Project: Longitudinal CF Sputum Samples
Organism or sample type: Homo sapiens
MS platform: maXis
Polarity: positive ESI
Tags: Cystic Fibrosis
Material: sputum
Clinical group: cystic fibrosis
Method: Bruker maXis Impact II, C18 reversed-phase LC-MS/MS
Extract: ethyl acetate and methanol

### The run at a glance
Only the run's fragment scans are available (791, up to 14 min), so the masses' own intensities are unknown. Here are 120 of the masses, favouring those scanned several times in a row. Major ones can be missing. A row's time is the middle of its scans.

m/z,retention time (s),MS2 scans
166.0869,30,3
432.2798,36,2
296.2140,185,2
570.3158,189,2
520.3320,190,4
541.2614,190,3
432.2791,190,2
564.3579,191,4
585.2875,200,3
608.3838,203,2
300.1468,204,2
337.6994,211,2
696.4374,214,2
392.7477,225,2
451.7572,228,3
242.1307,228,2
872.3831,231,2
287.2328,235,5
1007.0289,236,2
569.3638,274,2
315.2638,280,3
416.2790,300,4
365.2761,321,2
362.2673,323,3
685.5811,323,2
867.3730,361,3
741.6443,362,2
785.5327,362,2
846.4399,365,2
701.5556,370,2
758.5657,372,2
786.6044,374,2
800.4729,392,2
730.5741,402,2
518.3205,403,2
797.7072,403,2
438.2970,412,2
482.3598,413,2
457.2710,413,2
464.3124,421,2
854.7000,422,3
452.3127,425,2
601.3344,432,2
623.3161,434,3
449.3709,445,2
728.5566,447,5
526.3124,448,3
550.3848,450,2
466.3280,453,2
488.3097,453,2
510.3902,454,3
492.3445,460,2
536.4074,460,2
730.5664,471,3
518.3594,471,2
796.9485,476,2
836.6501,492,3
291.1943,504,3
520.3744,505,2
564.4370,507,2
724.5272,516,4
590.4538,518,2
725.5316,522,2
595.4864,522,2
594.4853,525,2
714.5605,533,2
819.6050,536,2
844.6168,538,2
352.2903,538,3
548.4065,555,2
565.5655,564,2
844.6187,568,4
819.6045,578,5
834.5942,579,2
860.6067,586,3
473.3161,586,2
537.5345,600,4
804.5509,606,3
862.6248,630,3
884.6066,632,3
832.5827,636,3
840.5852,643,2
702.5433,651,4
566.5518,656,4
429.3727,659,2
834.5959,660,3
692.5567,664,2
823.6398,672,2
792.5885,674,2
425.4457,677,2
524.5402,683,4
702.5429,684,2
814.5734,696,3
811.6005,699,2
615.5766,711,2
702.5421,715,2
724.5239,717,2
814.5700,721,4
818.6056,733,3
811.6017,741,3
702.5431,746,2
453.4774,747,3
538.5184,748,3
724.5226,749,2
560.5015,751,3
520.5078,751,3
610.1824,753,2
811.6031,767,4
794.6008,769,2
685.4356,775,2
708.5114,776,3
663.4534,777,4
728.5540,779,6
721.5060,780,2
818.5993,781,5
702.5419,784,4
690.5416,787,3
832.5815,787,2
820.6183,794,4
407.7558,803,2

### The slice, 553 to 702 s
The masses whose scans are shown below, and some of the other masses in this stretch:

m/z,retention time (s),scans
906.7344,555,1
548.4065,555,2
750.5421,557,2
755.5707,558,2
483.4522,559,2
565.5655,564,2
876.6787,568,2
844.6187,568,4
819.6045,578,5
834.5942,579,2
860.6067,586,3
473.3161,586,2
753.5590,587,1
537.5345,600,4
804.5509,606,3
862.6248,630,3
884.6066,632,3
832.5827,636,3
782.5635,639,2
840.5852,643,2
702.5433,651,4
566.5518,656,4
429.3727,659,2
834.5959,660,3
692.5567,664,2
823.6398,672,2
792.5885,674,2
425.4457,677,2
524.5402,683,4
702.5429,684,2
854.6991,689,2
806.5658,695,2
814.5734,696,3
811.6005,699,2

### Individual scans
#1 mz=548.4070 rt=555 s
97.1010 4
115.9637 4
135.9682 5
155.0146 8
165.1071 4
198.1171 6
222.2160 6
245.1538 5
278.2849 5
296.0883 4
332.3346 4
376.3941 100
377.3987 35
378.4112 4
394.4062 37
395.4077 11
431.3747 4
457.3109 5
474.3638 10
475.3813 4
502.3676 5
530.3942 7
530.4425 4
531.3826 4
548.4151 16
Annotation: Likely the lipid LPE O-24:2 (C29H58NO6P, [M+H]+). Estimated probability 0.79.
Peak formulas, by exact mass:
- 97.1010 C7H13+
- 245.1538 C16H21O2+
- 278.2849 C19H36N+
- 376.3941 C26H50N+
- 394.4062 C26H52NO+
- 502.3676 C27H53NO5P+
- 548.4151 C29H59NO6P+ (precursor)

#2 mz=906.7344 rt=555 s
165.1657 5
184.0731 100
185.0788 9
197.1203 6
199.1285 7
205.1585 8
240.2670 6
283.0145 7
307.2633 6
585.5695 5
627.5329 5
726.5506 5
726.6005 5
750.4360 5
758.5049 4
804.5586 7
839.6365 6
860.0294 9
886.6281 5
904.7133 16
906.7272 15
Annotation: C54H101NO7P+; most likely C54H100NO7P as [M+H]+. No structure assigned. A better scan would help confirm this. Estimated probability 0.79.
Peak formulas, by exact mass:
- 205.1585 C14H21O+
- 307.2633 C20H35O2+
- 906.7272 C54H101NO7P+ (precursor)

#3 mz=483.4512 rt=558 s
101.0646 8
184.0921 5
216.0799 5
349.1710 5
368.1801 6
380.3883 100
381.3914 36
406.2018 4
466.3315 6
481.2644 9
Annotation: Ion formula probably C29H59N2O3+. Estimated probability 0.65.
Peak formulas, by exact mass:
- 380.3883 C25H50NO+
Candidates for C29H58N2O3 [M+H]+, with the chance of each:
- carboxymethyl-[3-(docosanoylamino)propyl]-dimethylazanium, CCCCCCCCCCCCCCCCCCCCCC(=O)NCCC[N+](C)(C)CC(=O)[O-], p=0.43
- other, p=0.57

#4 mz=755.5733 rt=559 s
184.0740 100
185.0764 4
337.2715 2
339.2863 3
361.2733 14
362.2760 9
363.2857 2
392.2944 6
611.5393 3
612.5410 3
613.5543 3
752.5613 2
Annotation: Ion formula probably C43H81NO7P+. What was isolated is the M+1 isotope of that ion. Estimated probability 0.54.

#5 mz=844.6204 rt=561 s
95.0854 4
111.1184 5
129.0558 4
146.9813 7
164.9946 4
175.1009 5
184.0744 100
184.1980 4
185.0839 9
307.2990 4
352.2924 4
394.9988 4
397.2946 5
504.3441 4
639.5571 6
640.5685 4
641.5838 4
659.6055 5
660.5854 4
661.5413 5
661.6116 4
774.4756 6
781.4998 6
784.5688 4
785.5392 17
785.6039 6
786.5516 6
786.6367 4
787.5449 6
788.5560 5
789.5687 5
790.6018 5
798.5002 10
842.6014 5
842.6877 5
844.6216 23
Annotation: Ion formula probably C50H87NO7P+. Estimated probability 0.62.
Peak formulas, by exact mass:
- 129.0558 C6H9O3+
- 164.9946 C4H6O5P+
- 504.3441 C26H51NO6P+
- 844.6216 C50H87NO7P+ (precursor)

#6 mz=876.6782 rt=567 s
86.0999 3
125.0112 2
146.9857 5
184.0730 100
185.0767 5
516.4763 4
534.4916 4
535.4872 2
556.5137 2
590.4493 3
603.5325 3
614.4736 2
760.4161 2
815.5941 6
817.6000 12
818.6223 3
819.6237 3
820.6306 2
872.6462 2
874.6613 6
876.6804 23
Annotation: Ion formula probably C52H95NO7P+. A better scan would help confirm this. Estimated probability 0.85.

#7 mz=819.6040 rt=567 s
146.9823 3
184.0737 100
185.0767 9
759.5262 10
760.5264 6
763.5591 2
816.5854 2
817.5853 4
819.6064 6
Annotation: Tentatively the lipid PC O-40:7 (C48H84NO7P, [M+H]+). What was isolated is the M+1 isotope of that ion. Estimated probability 0.61.

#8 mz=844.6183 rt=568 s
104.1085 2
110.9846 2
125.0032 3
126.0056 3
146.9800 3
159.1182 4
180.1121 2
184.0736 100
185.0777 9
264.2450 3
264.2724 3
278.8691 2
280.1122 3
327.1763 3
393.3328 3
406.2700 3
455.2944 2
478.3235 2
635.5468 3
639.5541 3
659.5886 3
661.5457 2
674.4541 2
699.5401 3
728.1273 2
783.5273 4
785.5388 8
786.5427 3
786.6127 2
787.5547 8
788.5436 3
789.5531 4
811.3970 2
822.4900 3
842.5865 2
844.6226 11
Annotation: Ion formula probably C48H88NNaO7P+. Estimated probability 0.52.
Peak formulas, by exact mass:
- 159.1182 C12H15+
- 844.6226 C48H88NNaO7P+ (precursor)

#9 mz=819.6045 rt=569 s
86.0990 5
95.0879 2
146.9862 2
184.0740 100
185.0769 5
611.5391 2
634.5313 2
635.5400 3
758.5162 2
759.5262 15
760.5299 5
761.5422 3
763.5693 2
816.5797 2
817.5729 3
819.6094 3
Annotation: Ion formula probably C48H85NO7P+. What was isolated is the M+1 isotope of that ion. Estimated probability 0.61.

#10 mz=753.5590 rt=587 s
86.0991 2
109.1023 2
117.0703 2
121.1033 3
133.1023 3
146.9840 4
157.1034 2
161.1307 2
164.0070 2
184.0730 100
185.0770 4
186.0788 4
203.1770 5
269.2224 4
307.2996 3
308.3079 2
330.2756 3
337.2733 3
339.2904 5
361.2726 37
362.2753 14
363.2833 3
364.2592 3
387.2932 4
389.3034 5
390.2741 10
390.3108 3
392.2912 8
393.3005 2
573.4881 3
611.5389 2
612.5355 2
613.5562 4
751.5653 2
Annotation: The ion is C43H79NO7P+. Estimated probability 0.93. Likely class: Glycerophospholipids. What was isolated is the M+1 isotope of that ion.

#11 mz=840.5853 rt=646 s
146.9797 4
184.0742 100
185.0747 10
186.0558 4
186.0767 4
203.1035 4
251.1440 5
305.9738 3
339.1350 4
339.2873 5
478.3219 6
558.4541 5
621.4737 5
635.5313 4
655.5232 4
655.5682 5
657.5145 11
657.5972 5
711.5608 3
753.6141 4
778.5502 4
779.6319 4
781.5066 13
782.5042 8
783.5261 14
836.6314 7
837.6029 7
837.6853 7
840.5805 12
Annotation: The ion is C48H84NNaO7P+. Estimated probability 0.92. Likely class: Glycerophospholipids. This ion alone may not settle the call.
Peak formulas, by exact mass:
- 251.1440 C18H19O+
- 339.1350 C15H25NaO5P+
- 339.2873 C19H40NaO3+
- 778.5502 C46H78NNaO5P+

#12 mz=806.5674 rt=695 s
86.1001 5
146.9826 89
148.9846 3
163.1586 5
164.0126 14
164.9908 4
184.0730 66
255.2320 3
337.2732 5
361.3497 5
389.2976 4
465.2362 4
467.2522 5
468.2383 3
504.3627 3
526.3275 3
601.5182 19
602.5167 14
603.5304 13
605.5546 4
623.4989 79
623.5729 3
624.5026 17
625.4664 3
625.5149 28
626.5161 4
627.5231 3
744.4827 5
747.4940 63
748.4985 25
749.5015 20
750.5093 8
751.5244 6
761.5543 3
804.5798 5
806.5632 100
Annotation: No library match. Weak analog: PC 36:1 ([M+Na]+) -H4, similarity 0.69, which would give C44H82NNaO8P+. No formula scored well.

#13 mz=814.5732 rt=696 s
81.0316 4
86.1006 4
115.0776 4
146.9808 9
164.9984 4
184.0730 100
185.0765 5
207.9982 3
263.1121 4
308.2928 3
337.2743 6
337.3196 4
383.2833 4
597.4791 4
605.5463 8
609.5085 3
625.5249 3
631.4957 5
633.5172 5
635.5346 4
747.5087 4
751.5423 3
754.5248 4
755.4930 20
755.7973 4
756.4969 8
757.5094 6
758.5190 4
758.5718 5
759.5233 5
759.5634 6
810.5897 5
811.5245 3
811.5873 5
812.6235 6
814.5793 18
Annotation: Tentatively the lipid PC O-40:8;O (C48H82NO8P, [M+H-H2O]+). Estimated probability 0.58.
Peak formulas, by exact mass:
- 337.2743 C21H37O3+
- 814.5793 C48H81NO7P+ (precursor)

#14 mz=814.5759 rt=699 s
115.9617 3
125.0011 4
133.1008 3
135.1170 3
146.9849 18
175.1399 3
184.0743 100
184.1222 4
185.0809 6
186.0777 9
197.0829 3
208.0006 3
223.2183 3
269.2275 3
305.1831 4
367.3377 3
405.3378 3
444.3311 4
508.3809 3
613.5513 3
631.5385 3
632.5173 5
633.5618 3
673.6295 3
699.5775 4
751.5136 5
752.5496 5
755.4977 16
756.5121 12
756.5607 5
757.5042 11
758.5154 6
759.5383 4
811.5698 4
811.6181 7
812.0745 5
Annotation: Ion formula probably C48H81NO7P+. Estimated probability 0.80. Likely class: Glycerophospholipids. A better scan would help confirm this.
Peak formulas, by exact mass:
- 146.9849 C4H4O4P+
- 185.0809 C9H13O4+
- 632.5173 C39H71NO3P+
- 756.5121 C45H73O7P+•
- 757.5042 C44H72NO7P+•
- 758.5154 C44H73NO7P+

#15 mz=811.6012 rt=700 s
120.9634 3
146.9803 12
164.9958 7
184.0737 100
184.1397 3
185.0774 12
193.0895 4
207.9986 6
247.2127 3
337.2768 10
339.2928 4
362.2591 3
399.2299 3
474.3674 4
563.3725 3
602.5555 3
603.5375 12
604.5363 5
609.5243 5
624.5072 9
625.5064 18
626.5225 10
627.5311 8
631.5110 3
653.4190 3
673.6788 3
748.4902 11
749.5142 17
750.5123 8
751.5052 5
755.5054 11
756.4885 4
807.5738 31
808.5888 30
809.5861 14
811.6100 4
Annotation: Ion formula probably C46H85NO8P+. What was isolated is the M+1 isotope of that ion.

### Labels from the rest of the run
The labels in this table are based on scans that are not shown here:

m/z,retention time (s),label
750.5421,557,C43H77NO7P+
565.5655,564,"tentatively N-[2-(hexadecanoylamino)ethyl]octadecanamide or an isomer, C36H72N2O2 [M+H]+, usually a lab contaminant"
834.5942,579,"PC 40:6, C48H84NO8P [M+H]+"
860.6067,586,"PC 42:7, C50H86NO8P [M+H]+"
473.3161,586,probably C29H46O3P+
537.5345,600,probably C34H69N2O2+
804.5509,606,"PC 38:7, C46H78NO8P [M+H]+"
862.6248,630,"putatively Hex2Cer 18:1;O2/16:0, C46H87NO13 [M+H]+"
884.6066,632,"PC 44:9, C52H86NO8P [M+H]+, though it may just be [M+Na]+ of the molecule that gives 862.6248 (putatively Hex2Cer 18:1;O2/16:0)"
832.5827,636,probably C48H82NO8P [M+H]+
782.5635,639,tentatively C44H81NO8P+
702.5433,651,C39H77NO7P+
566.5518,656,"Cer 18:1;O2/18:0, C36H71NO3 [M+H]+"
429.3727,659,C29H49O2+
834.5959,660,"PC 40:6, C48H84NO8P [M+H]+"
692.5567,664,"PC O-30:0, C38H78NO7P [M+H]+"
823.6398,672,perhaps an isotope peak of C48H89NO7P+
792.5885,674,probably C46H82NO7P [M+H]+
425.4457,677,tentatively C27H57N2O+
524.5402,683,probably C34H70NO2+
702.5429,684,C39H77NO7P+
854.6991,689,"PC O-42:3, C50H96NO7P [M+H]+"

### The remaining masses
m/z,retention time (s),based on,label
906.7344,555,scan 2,probably C54H100NO7P [M+H]+
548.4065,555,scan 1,"likely LPE O-24:2, C29H58NO6P [M+H]+"
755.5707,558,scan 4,perhaps an isotope peak of C43H81NO7P+
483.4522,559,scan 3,tentatively C29H59N2O3+
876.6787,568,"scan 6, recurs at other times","tentatively C52H95NO7P+ (perhaps background, or a peak's tail)"
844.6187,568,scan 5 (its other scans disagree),tentatively C50H87NO7P+
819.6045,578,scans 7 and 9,perhaps an isotope peak of C48H85NO7P+
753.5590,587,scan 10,perhaps an isotope peak of C43H79NO7P+
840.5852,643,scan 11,probably C48H84NNaO7P+
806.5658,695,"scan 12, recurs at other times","unknown (perhaps background, or a peak's tail)"
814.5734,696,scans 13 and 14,"tentatively PC O-40:8;O, C48H82NO8P [M+H-H2O]+"
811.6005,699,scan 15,perhaps an isotope peak of C46H85NO8P+